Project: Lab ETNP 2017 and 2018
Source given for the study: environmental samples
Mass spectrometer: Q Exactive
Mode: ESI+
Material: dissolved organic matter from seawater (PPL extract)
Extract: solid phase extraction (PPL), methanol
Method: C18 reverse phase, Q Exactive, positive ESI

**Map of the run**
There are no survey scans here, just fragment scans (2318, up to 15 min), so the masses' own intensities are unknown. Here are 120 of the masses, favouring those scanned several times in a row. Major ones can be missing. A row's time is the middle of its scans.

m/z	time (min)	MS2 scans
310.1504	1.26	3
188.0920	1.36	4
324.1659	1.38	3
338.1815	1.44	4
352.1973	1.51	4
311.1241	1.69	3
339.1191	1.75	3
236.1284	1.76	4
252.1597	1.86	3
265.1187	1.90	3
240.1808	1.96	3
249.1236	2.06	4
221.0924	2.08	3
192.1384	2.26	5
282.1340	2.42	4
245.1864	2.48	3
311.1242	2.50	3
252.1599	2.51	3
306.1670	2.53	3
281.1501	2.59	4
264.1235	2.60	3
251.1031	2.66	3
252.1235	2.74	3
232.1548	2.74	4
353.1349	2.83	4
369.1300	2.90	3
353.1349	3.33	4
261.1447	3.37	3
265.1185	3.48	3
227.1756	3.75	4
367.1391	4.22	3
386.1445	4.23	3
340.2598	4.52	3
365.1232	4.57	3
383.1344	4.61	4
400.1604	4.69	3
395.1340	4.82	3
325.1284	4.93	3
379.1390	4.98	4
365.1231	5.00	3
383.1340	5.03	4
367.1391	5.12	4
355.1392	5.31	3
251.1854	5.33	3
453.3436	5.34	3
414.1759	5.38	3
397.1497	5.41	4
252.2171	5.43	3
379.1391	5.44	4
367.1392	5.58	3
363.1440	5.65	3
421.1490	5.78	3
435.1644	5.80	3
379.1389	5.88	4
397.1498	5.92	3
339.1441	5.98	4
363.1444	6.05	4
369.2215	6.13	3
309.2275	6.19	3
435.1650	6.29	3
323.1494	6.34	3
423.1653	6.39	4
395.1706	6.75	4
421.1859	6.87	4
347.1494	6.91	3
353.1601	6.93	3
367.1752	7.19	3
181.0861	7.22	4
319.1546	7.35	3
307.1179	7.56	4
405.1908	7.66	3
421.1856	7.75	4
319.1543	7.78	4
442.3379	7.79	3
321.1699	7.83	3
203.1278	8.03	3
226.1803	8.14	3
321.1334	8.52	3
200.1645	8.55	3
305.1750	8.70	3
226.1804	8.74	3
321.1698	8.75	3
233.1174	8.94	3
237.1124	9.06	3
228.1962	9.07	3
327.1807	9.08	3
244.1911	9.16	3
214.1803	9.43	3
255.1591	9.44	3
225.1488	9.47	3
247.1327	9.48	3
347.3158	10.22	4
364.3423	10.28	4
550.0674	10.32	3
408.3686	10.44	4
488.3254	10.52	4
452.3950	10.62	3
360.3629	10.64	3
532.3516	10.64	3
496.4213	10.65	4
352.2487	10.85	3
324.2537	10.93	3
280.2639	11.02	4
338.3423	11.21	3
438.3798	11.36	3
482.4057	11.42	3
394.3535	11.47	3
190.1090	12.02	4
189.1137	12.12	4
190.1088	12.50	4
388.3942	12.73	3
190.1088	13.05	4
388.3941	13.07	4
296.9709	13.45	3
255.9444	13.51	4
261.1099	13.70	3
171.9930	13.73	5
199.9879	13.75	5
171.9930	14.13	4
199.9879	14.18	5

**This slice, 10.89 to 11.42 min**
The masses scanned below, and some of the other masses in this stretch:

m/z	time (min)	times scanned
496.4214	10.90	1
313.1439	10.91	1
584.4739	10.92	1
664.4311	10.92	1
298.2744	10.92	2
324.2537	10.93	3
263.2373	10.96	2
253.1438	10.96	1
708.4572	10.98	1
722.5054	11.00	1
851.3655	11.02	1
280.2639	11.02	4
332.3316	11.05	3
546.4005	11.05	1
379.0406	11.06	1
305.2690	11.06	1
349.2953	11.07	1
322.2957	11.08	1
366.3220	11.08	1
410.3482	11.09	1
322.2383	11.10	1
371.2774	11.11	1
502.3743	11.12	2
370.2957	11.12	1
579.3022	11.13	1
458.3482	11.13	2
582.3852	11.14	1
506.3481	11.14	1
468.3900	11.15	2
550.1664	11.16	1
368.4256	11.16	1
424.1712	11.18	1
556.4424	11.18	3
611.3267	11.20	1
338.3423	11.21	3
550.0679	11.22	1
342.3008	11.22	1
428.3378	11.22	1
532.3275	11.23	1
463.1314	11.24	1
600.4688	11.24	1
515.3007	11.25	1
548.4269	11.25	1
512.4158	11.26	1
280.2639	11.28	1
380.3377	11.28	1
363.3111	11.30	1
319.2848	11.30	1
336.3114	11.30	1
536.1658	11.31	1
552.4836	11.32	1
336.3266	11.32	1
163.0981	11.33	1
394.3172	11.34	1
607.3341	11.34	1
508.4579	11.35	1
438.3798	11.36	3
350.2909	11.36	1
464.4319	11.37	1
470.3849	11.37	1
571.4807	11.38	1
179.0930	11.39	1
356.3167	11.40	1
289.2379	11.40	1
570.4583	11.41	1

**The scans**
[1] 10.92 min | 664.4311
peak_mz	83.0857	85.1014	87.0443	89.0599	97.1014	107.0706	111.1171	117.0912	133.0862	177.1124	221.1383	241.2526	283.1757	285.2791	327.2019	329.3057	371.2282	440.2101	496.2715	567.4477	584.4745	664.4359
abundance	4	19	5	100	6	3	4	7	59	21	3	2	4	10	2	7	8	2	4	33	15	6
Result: Tentatively CCCCCCCCCCCCCCOCCOCCOCCOCCOCCOCCOCCOCCOS(=O)(=O)O or a related isomer (C30H62O12S, [M+NH4]+). Confidence 0.70. Class: Organic sulfuric acids and derivatives.
Peaks: 83.0857: C6H11+; 85.1014: C6H13+; 87.0443: C4H7O2+; 89.0599: C4H9O2+; 97.1014: C7H13+; 117.0912: C6H13O2+; 133.0862: C6H13O3+; 177.1124: C8H17O4+; 285.2791: C18H37O2+; 329.3057: C20H41O3+; 371.2282: C16H35O9+; 567.4477: C30H63O9+ loss of H3NO3S; 664.4359: C30H66NO12S+ (precursor)

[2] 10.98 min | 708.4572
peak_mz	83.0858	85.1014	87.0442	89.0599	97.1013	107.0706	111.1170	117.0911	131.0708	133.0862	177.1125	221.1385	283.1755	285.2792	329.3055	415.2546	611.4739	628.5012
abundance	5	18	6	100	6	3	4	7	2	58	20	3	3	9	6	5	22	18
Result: C32H70NO13S+; most likely C32H66O13S as [M+NH4]+. No structure assigned. Confidence 0.86. Class: Organic sulfuric acids and derivatives.
Peaks: 83.0858: C6H11+; 85.1014: C6H13+; 87.0442: C4H7O2+; 89.0599: C4H9O2+; 97.1013: C7H13+; 117.0911: C6H13O2+; 133.0862: C6H13O3+; 177.1125: C8H17O4+; 285.2792: C18H37O2+; 329.3055: C20H41O3+; 415.2546: C18H39O10+; 611.4739: C32H67O10+ loss of H3NO3S
Structure candidates for C32H66O13S [M+NH4]+, most likely first: 0.50 CCCCCCCCCCCCCCOCCOCCOCCOCCOCCOCCOCCOCCOCCOS(=O)(=O)O; 0.50 something else

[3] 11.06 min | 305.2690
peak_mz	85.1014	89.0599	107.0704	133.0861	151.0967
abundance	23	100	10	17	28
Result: Composition C17H37O4+; not identified further. Confidence 1.00. Class: Organooxygen compounds.
Peaks: 85.1014: C6H13+; 107.0704: C4H11O3+ loss of C13H26O; 151.0967: C6H15O4+ loss of C11H22

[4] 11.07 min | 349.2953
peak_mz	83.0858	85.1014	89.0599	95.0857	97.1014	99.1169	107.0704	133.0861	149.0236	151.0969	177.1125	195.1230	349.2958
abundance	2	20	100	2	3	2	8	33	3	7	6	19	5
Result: C19H41O5+; most likely C19H40O5 as [M+H]+. No structure assigned. Confidence 0.99. Class: Organooxygen compounds.
Peaks: 85.1014: C6H13+; 107.0704: C4H11O3+; 151.0969: C6H15O4+ loss of C13H26O; 195.1230: C8H19O5+ loss of C11H22; 349.2958: C19H41O5+ (precursor)
Structure candidates for C19H40O5 [M+H]+, most likely first: 0.43 2-[2-[2-(2-undecoxyethoxy)ethoxy]ethoxy]ethanol, CCCCCCCCCCCOCCOCCOCCOCCO; 0.06 2-[2-[2-[2-(3-methyldecoxy)ethoxy]ethoxy]ethoxy]ethanol, CCCCCCCC(C)CCOCCOCCOCCOCCO; 0.05 2-[2-[2-[2-(2-methyldecoxy)ethoxy]ethoxy]ethoxy]ethanol, CCCCCCCCC(C)COCCOCCOCCOCCO; 0.04 2-[2-[2-[2-(9-methyldecoxy)ethoxy]ethoxy]ethoxy]ethanol, CC(C)CCCCCCCCOCCOCCOCCOCCO; 0.03 2-[2-[2-[2-(4-methyldecoxy)ethoxy]ethoxy]ethoxy]ethanol, CCCCCCC(C)CCCOCCOCCOCCOCCO; 0.39 something else

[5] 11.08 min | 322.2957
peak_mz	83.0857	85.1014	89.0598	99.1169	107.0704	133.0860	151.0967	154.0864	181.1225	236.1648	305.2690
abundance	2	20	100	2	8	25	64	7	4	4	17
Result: Tentatively 2-[2-(2-undecoxyethoxy)ethoxy]ethanol, CCCCCCCCCCCOCCOCCOCCO or a related isomer (C17H36O4, [M+NH4]+). Confidence 0.69. Class: Organooxygen compounds.
Peaks: 85.1014: C6H13+; 107.0704: C4H11O3+; 151.0967: C6H15O4+ loss of C11H25N; 305.2690: C17H37O4+ loss of NH3

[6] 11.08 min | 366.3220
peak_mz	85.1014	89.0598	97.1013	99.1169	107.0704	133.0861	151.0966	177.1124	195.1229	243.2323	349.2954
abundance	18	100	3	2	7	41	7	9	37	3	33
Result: Elutes with scan 4, and together they fit one molecule, C19H40O5, as [M+H]+ there and [M+NH4]+ here. That would make the ion C19H44NO5+.
Peaks: 85.1014: C6H13+; 107.0704: C4H11O3+; 151.0966: C6H15O4+; 195.1229: C8H19O5+ loss of C11H25N; 349.2954: C19H41O5+ loss of NH3
Structure candidates for C19H40O5 [M+NH4]+, most likely first: 0.49 2-[2-[2-(2-undecoxyethoxy)ethoxy]ethoxy]ethanol, CCCCCCCCCCCOCCOCCOCCOCCO; 0.51 something else

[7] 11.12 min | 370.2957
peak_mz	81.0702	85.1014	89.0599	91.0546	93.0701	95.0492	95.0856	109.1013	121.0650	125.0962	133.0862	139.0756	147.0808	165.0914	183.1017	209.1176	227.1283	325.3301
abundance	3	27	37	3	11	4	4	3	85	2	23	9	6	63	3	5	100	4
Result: C21H40NO4+; most likely C21H36O4 as [M+NH4]+. No structure assigned. Confidence 0.99. Class: Phenol ethers.
Peaks: 85.1014: C6H13+; 93.0701: C7H9+; 95.0492: C6H7O+; 121.0650: C8H9O+; 139.0756: C8H11O2+; 147.0808: C10H11O+; 165.0914: C10H13O2+; 227.1283: C12H19O4+ loss of C9H21N
Structure candidates for C21H36O4 [M+NH4]+, most likely first: 0.29 CCCCCCC(C)(C)c1ccc(OCCOCCOCCO)cc1; 0.71 something else

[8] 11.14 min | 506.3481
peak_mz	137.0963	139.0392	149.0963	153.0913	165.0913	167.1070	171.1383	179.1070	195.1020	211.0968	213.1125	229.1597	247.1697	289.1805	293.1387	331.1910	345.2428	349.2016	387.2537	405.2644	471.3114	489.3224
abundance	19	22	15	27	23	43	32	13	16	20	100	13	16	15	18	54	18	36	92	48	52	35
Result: Composition C29H48NO6+; not identified further. Confidence 1.00.
Peaks: 137.0963: C9H13O+; 139.0392: C7H7O3+; 149.0963: C10H13O+; 153.0913: C9H13O2+; 165.0913: C10H13O2+; 167.1070: C10H15O2+; 171.1383: C10H19O2+; 179.1070: C11H15O2+; 195.1020: C11H15O3+; 211.0968: C11H15O4+; 213.1125: C11H17O4+; 229.1597: C16H21O+; 247.1697: C16H23O2+; 289.1805: C18H25O3+; 293.1387: C16H21O5+; 331.1910: C20H27O4+ loss of C9H21NO2; 345.2428: C22H33O3+ loss of C7H15NO3; 349.2016: C20H29O5+ loss of C9H19NO; 387.2537: C24H35O4+ loss of C5H13NO2; 405.2644: C24H37O5+ loss of C5H11NO; 471.3114: C29H43O5+ loss of H2O + NH3; 489.3224: C29H45O6+ loss of NH3

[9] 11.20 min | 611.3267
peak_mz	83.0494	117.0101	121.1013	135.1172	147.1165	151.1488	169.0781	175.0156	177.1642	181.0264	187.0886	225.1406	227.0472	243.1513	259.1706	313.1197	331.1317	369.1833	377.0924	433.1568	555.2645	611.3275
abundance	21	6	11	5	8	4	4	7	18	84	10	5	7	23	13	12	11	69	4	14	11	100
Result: Neutral losses: C4H8 to 555.2645. By mass alone: 147.1165 C11H15+, 135.1172 C10H15+, 121.1013 C9H13+, 83.0494 C5H7O+. Formula: undetermined. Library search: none.

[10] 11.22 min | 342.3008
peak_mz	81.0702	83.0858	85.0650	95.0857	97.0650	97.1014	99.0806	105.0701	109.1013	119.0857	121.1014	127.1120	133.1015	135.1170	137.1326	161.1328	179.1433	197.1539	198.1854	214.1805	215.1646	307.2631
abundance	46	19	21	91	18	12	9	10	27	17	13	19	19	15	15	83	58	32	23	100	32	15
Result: Composition C20H40NO3+; not identified further. Confidence 0.91.
Peaks: 81.0702: C6H9+; 83.0858: C6H11+; 85.0650: C5H9O+; 95.0857: C7H11+; 97.0650: C6H9O+; 97.1014: C7H13+; 99.0806: C6H11O+; 105.0701: C8H9+; 109.1013: C8H13+; 119.0857: C9H11+; 121.1014: C9H13+; 127.1120: C8H15O+; 133.1015: C10H13+; 135.1170: C10H15+; 137.1326: C10H17+; 161.1328: C12H17+; 179.1433: C12H19O+; 197.1539: C12H21O2+ loss of C8H19NO; 198.1854: C12H24NO+ loss of C8H16O2; 214.1805: C12H24NO2+ loss of C8H16O; 215.1646: C12H23O3+ loss of C8H17N; 307.2631: C20H35O2+ loss of H2O + NH3

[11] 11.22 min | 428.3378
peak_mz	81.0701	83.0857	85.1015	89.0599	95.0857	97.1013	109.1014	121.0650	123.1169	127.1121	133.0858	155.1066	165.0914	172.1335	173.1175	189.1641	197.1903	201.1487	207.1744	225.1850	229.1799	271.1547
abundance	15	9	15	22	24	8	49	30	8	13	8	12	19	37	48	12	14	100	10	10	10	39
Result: Composition C24H46NO5+; not identified further. Confidence 0.98. Class: Glycerolipids.
Peaks: 81.0701: C6H9+; 83.0857: C6H11+; 85.1015: C6H13+; 95.0857: C7H11+; 97.1013: C7H13+; 109.1014: C8H13+; 121.0650: C8H9O+; 123.1169: C9H15+; 127.1121: C8H15O+; 155.1066: C9H15O2+; 165.0914: C10H13O2+; 172.1335: C9H18NO2+; 173.1175: C9H17O3+; 189.1641: C14H21+; 197.1903: C13H25O+; 201.1487: C11H21O3+; 207.1744: C14H23O+; 225.1850: C14H25O2+; 229.1799: C13H25O3+ loss of C11H21NO2; 271.1547: C14H23O5+ loss of C10H23N

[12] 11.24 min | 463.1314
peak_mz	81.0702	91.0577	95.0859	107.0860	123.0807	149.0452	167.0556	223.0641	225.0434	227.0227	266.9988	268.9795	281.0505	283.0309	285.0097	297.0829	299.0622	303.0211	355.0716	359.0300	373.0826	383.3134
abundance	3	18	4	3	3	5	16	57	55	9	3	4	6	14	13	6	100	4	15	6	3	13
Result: Likely siloxane background ion. Confidence 0.92.

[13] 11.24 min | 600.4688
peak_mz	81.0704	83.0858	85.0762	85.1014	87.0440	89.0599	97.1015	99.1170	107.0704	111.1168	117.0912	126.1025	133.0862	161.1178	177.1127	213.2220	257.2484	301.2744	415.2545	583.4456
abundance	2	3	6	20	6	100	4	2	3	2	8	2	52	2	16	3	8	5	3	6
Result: C30H66NO10+; most likely C30H62O10 as [M+NH4]+. No structure assigned. Confidence 0.96.
Peaks: 85.1014: C6H13+; 87.0440: C4H7O2+; 89.0599: C4H9O2+; 97.1015: C7H13+; 117.0912: C6H13O2+; 133.0862: C6H13O3+; 177.1127: C8H17O4+; 257.2484: C16H33O2+; 301.2744: C18H37O3+
Structure candidates for C30H62O10 [M+NH4]+, most likely first: 0.51 CCCCCCCCCCOCC(C)OCC(C)OCCOCCOCCOCCOCCOCCOCCO; 0.03 Polidocanol, CCCCCCCCCCCCOCCOCCOCCOCCOCCOCCOCCOCCOCCO; 0.46 something else

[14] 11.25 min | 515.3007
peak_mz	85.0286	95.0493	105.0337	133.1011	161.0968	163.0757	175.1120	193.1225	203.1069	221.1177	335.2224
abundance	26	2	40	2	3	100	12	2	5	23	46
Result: Tentative composition C30H43O7+. Confidence 0.58.
Peaks: 85.0286: C4H5O2+; 105.0337: C7H5O+; 163.0757: C10H11O2+; 175.1120: C12H15O+; 203.1069: C13H15O2+; 221.1177: C13H17O3+; 335.2224: C20H31O4+ loss of C10H12O3

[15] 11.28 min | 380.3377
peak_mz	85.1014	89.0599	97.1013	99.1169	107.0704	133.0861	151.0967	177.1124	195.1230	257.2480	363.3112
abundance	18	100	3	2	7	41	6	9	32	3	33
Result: Likely 3,6,9,12-Tetraoxatetracosan-1-ol, CCCCCCCCCCCCOCCOCCOCCOCCO or a close isomer (C20H42O5, [M+NH4]+). Confidence 0.83. Class: Organooxygen compounds.
Peaks: 85.1014: C6H13+; 107.0704: C4H11O3+; 151.0967: C6H15O4+; 195.1230: C8H19O5+ loss of C12H27N; 363.3112: C20H43O5+ loss of NH3

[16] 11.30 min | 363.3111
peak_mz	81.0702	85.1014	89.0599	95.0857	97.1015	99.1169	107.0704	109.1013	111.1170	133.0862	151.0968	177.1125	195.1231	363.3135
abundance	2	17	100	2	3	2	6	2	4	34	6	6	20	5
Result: Elutes with scan 15, and together they fit one molecule, C20H42O5, as [M+NH4]+ there and [M+H]+ here. That would make the ion C20H43O5+.
Peaks: 85.1014: C6H13+; 107.0704: C4H11O3+; 151.0968: C6H15O4+; 195.1231: C8H19O5+ loss of C12H24; 363.3135: C20H43O5+ (precursor)

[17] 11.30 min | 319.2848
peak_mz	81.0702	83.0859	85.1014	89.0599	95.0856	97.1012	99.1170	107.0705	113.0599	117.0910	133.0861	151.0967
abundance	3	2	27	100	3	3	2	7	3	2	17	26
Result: Tentative: Triethylene Glycol Monododecyl Ether (C18H38O4, [M+H]+), CCCCCCCCCCCCOCCOCCOCCO, or a close isomer. Branching and double-bond position are not determined by this spectrum.
Peaks: 85.1014: C6H13+; 97.1012: C7H13+; 99.1170: C7H15+; 107.0705: C4H11O3+; 151.0967: C6H15O4+ loss of C12H24

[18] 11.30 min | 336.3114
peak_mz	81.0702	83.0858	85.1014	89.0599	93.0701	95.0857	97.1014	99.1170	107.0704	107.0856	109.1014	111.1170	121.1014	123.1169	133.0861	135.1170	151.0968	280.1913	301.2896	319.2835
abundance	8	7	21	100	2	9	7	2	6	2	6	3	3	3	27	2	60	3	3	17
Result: Appears at about the same time as scan 17, and the two masses fit one molecule, C18H38O4, as [M+H]+ there and [M+NH4]+ here. Likely Triethylene Glycol Monododecyl Ether, CCCCCCCCCCCCOCCOCCOCCO or a close isomer (C18H38O4, [M+NH4]+). Confidence 0.78. Class: Organooxygen compounds.
Peaks: 81.0702: C6H9+; 83.0858: C6H11+; 85.1014: C6H13+; 95.0857: C7H11+; 97.1014: C7H13+; 107.0704: C4H11O3+; 109.1014: C8H13+; 151.0968: C6H15O4+ loss of C12H27N

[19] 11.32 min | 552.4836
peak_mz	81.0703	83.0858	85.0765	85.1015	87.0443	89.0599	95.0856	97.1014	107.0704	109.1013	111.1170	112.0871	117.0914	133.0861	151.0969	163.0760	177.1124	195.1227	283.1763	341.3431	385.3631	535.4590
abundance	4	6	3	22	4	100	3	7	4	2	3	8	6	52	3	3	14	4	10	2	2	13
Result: Tentatively CCCCCCCCCCCCCCCCCCOCCOCCOCCOCCOCCOCCO or a related isomer (C30H62O7, [M+NH4]+). Confidence 0.63.
Peaks: 83.0858: C6H11+; 85.1015: C6H13+; 87.0443: C4H7O2+; 97.1014: C7H13+; 107.0704: C4H11O3+; 117.0914: C6H13O2+; 283.1763: C12H27O7+; 535.4590: C30H63O7+ loss of NH3

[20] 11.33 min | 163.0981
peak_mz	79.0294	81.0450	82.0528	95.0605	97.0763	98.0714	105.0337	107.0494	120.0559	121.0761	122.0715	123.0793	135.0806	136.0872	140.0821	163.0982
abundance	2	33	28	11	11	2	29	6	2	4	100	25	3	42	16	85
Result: Composition C8H11N4+; not identified further. Confidence 1.00.
Peaks: 81.0450: C4H5N2+ loss of C4H6N2; 95.0605: C5H7N2+ loss of C3H4N2; 97.0763: C5H9N2+ loss of C3H2N2; 122.0715: C6H8N3+ loss of C2H3N; 123.0793: C6H9N3+•; 136.0872: C7H10N3+ loss of HCN; 163.0982: C8H11N4+ (precursor)

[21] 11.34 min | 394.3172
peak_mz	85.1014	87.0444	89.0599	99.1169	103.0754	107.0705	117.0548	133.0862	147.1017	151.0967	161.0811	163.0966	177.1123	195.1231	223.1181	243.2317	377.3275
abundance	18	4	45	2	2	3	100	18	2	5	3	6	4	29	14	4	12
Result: C20H44NO6+; most likely C20H40O6 as [M+NH4]+. No structure assigned. Confidence 0.99. Class: Carboxylic acids and derivatives.
Peaks: 85.1014: C6H13+; 89.0599: C4H9O2+; 117.0548: C5H9O3+; 133.0862: C6H13O3+; 151.0967: C6H15O4+; 163.0966: C7H15O4+; 195.1231: C8H19O5+ loss of C12H25NO; 223.1181: C9H19O6+ loss of C11H25N
Structure candidates for C20H40O6 [M+NH4]+, most likely first: 0.12 CCCCCCCCCCCOCCOCCOCCOCC(=O)OC (in silico); 0.88 something else

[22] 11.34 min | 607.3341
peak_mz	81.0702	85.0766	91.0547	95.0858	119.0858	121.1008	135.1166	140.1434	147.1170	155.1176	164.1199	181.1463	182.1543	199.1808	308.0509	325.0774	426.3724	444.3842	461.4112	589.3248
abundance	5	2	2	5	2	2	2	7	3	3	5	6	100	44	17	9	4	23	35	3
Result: By mass alone: 140.1434 C9H18N+, 95.0858 C7H11+, 81.0702 C6H9+. Formula: undetermined. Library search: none.

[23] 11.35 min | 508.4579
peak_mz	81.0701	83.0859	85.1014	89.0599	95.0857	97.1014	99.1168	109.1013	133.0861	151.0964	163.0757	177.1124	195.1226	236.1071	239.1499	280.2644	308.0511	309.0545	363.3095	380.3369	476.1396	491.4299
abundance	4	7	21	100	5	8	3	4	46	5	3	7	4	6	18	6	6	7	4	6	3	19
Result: Tentatively 2-[2-[2-[2-(2-octadecoxyethoxy)ethoxy]ethoxy]ethoxy]ethanol, CCCCCCCCCCCCCCCCCCOCCOCCOCCOCCOCCO or a related isomer (C28H58O6, [M+NH4]+). Confidence 0.58. Class: Organooxygen compounds.
Peaks: 81.0701: C6H9+; 83.0859: C6H11+; 85.1014: C6H13+; 95.0857: C7H11+; 97.1014: C7H13+; 151.0964: C6H15O4+; 239.1499: C10H23O6+; 491.4299: C28H59O6+ loss of NH3

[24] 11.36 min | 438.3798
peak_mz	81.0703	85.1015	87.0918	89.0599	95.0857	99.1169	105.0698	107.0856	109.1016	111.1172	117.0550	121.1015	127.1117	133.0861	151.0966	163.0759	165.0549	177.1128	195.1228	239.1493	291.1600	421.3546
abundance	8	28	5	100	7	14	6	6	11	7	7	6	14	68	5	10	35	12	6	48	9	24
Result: Tentative composition C23H52NO6+. Confidence 0.60. Class: Organooxygen compounds.
Peaks: 81.0703: C6H9+; 85.1015: C6H13+; 95.0857: C7H11+; 99.1169: C7H15+; 105.0698: C8H9+; 107.0856: C8H11+; 109.1016: C8H13+; 111.1172: C8H15+; 117.0550: C5H9O3+; 121.1015: C9H13+; 127.1117: C8H15O+; 151.0966: C6H15O4+; 195.1228: C8H19O5+; 239.1493: C10H23O6+ loss of C13H29N
Structure candidates for C23H48O6 [M+NH4]+, most likely first: 0.37 2-[2-[2-[2-(2-tridecoxyethoxy)ethoxy]ethoxy]ethoxy]ethanol, CCCCCCCCCCCCCOCCOCCOCCOCCOCCO; 0.63 something else

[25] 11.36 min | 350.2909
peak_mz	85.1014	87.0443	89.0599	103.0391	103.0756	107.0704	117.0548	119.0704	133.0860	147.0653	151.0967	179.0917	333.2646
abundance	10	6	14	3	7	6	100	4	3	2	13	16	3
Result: C18H40NO5+; most likely C18H36O5 as [M+NH4]+. No structure assigned. Confidence 0.96. Class: Carboxylic acids and derivatives.
Peaks: 85.1014: C6H13+; 87.0443: C4H7O2+; 103.0756: C5H11O2+; 107.0704: C4H11O3+; 117.0548: C5H9O3+; 151.0967: C6H15O4+ loss of C12H25NO; 179.0917: C7H15O5+ loss of C11H25N
Structure candidates for C18H36O5 [M+NH4]+, most likely first: 0.08 CCCCCCCCCCCOCCOCCOCC(=O)OC (in silico); 0.04 CCCCCCCCCCCOCCOCCOCCOC=O (in silico); 0.88 something else

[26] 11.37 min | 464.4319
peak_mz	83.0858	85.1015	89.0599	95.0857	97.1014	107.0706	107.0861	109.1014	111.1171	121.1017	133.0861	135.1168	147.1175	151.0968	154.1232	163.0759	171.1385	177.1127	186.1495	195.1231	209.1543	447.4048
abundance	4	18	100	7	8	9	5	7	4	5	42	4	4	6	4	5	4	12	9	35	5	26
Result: Tentatively 2-[2-[2-(2-octadecoxyethoxy)ethoxy]ethoxy]ethanol, CCCCCCCCCCCCCCCCCCOCCOCCOCCOCCO or a related isomer (C26H54O5, [M+NH4]+). Confidence 0.67. Class: Organooxygen compounds.
Peaks: 83.0858: C6H11+; 85.1015: C6H13+; 95.0857: C7H11+; 97.1014: C7H13+; 107.0706: C4H11O3+; 107.0861: C8H11+; 109.1014: C8H13+; 121.1017: C9H13+; 135.1168: C10H15+; 147.1175: C11H15+; 151.0968: C6H15O4+; 154.1232: C9H16NO+; 171.1385: C10H19O2+; 186.1495: C10H20NO2+; 195.1231: C8H19O5+; 209.1543: C13H21O2+; 447.4048: C26H55O5+ loss of NH3

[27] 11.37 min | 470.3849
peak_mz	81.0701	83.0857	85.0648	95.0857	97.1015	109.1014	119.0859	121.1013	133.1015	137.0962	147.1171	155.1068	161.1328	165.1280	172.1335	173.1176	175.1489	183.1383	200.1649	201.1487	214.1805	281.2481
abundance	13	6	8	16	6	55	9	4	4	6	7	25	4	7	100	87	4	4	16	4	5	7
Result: Composition C27H52NO5+; not identified further. Confidence 0.94.
Peaks: 81.0701: C6H9+; 83.0857: C6H11+; 85.0648: C5H9O+; 95.0857: C7H11+; 97.1015: C7H13+; 109.1014: C8H13+; 119.0859: C9H11+; 133.1015: C10H13+; 137.0962: C9H13O+; 147.1171: C11H15+; 155.1068: C9H15O2+; 161.1328: C12H17+; 165.1280: C11H17O+; 172.1335: C9H18NO2+; 173.1176: C9H17O3+; 175.1489: C13H19+; 183.1383: C11H19O2+; 200.1649: C11H22NO2+; 201.1487: C11H21O3+; 214.1805: C12H24NO2+; 281.2481: C18H33O2+ loss of C9H19NO3

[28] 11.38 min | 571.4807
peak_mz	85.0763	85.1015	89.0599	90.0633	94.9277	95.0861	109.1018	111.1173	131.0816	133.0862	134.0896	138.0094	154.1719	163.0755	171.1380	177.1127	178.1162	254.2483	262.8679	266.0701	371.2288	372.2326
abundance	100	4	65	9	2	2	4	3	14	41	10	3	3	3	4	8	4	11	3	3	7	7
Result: By mass alone: 133.0862 C6H13O3+, 131.0816 C5H11N2O2+, 89.0599 C4H9O2+, 85.0763 C4H9N2+. Possible markers: 133.0862 (polyethylene glycol unit), 89.0599 (polyethylene glycol unit). Formula: undetermined. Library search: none.

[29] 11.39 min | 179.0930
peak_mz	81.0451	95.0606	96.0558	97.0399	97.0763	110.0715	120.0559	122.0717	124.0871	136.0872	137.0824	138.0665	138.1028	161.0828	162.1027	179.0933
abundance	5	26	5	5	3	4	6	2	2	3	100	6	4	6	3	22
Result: Composition C8H11N4O+; not identified further. Confidence 0.96.
Peaks: 81.0451: C4H5N2+ loss of C4H6N2O; 95.0606: C5H7N2+ loss of C3H4N2O; 96.0558: C4H6N3+ loss of C4H5NO; 97.0399: C4H5N2O+ loss of C4H6N2; 110.0715: C5H8N3+ loss of C3H3NO; 120.0559: C6H6N3+ loss of C2H5NO; 137.0824: C6H9N4+ loss of C2H2O; 138.0665: C6H8N3O+ loss of C2H3N; 161.0828: C8H9N4+ loss of H2O; 179.0933: C8H11N4O+ (precursor)

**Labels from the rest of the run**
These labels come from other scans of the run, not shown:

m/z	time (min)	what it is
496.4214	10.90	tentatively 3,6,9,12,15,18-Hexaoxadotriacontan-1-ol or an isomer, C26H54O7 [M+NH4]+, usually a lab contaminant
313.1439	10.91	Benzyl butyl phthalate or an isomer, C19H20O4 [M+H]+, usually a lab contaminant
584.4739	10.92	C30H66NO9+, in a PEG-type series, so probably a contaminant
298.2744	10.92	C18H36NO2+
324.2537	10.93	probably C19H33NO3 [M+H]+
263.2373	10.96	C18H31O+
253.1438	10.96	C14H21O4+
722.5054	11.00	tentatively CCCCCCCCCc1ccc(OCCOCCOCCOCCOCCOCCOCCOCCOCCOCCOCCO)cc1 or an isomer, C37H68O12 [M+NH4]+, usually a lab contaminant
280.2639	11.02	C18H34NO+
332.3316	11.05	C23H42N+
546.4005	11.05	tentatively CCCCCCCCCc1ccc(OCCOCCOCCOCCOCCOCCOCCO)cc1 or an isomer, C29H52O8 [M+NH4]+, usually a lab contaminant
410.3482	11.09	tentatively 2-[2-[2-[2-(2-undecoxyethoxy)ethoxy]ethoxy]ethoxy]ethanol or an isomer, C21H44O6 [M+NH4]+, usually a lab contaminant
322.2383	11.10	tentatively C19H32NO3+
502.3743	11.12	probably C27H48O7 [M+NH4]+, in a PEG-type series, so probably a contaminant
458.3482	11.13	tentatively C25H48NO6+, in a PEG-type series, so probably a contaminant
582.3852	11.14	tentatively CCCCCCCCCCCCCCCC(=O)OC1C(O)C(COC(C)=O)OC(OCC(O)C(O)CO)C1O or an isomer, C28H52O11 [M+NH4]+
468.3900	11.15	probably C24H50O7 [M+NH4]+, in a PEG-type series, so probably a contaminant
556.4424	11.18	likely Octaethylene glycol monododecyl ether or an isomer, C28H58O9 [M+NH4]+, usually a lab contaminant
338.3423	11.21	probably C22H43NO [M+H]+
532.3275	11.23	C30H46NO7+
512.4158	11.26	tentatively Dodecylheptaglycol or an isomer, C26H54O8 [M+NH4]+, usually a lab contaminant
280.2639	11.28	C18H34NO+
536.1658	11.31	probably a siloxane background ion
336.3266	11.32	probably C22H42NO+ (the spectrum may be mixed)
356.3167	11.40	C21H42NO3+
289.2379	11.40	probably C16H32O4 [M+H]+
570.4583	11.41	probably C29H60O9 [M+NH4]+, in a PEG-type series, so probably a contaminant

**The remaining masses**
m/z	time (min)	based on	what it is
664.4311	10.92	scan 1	tentatively CCCCCCCCCCCCCCOCCOCCOCCOCCOCCOCCOCCOCCOS(=O)(=O)O or an isomer, C30H62O12S [M+NH4]+, usually a lab contaminant
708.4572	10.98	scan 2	probably C32H66O13S [M+NH4]+
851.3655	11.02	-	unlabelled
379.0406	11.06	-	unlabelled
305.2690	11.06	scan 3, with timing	probably [M+H]+ of the molecule that gives 322.2957 (tentatively 2-[2-(2-undecoxyethoxy)ethoxy]ethanol or an isomer), usually a lab contaminant
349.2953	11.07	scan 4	probably C19H40O5 [M+H]+
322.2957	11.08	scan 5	tentatively 2-[2-(2-undecoxyethoxy)ethoxy]ethanol or an isomer, C17H36O4 [M+NH4]+, usually a lab contaminant
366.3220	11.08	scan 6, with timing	probably [M+NH4]+ of the molecule that gives 349.2953 (C19H40O5)
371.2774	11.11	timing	probably [M+Na]+ of the molecule that gives 349.2953 (C19H40O5)
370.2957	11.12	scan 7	probably C21H36O4 [M+NH4]+, in a PEG-type series, so probably a contaminant
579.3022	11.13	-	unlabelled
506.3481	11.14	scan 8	C29H48NO6+
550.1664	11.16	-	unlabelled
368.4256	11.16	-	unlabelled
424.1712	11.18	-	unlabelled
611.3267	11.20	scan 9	unlabelled
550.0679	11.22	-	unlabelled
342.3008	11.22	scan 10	C20H40NO3+
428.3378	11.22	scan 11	C24H46NO5+
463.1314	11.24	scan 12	probably a siloxane background ion
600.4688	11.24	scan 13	probably C30H62O10 [M+NH4]+, in a PEG-type series, so probably a contaminant
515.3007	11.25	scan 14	tentatively C30H43O7+
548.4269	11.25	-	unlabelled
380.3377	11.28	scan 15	likely 3,6,9,12-Tetraoxatetracosan-1-ol or an isomer, C20H42O5 [M+NH4]+, usually a lab contaminant
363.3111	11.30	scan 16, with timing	probably [M+H]+ of the molecule that gives 380.3377 (likely 3,6,9,12-Tetraoxatetracosan-1-ol or an isomer), usually a lab contaminant
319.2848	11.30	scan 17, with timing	probably [M+H]+ of the molecule that gives 336.3114 (likely Triethylene Glycol Monododecyl Ether or an isomer), usually a lab contaminant
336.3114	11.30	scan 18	likely Triethylene Glycol Monododecyl Ether or an isomer, C18H38O4 [M+NH4]+, usually a lab contaminant
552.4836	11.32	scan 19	tentatively CCCCCCCCCCCCCCCCCCOCCOCCOCCOCCOCCOCCO or an isomer, C30H62O7 [M+NH4]+, usually a lab contaminant
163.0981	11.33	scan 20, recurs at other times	C8H11N4+ (perhaps background, or a peak's tail)
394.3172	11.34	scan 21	probably C20H40O6 [M+NH4]+
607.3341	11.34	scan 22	unlabelled
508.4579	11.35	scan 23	tentatively 2-[2-[2-[2-(2-octadecoxyethoxy)ethoxy]ethoxy]ethoxy]ethanol or an isomer, C28H58O6 [M+NH4]+, usually a lab contaminant
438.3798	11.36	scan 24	tentatively C23H52NO6+, in a PEG-type series, so probably a contaminant
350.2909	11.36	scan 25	probably C18H36O5 [M+NH4]+
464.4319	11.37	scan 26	tentatively 2-[2-[2-(2-octadecoxyethoxy)ethoxy]ethoxy]ethanol or an isomer, C26H54O5 [M+NH4]+, usually a lab contaminant
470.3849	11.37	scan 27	C27H52NO5+
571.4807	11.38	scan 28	unlabelled
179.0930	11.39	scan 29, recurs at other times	C8H11N4O+ (perhaps background, or a peak's tail)

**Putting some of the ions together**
- At 11.07 min, 3 masses probably come from one molecule, C19H40O5: 349.2953 [M+H]+, 371.2774 [M+Na]+ and 366.3220 [M+NH4]+.
- At 11.08 min, 2 masses probably come from one molecule, tentatively 2-[2-(2-undecoxyethoxy)ethoxy]ethanol or an isomer (C17H36O4), usually a lab contaminant: 322.2957 [M+NH4]+ and 305.2690 [M+H]+.
- At 11.28 min, 2 masses probably come from one molecule, likely 3,6,9,12-Tetraoxatetracosan-1-ol or an isomer (C20H42O5), usually a lab contaminant: 380.3377 [M+NH4]+ and 363.3111 [M+H]+.
- At 11.30 min, 2 masses probably come from one molecule, likely Triethylene Glycol Monododecyl Ether or an isomer (C18H38O4), usually a lab contaminant: 336.3114 [M+NH4]+ and 319.2848 [M+H]+.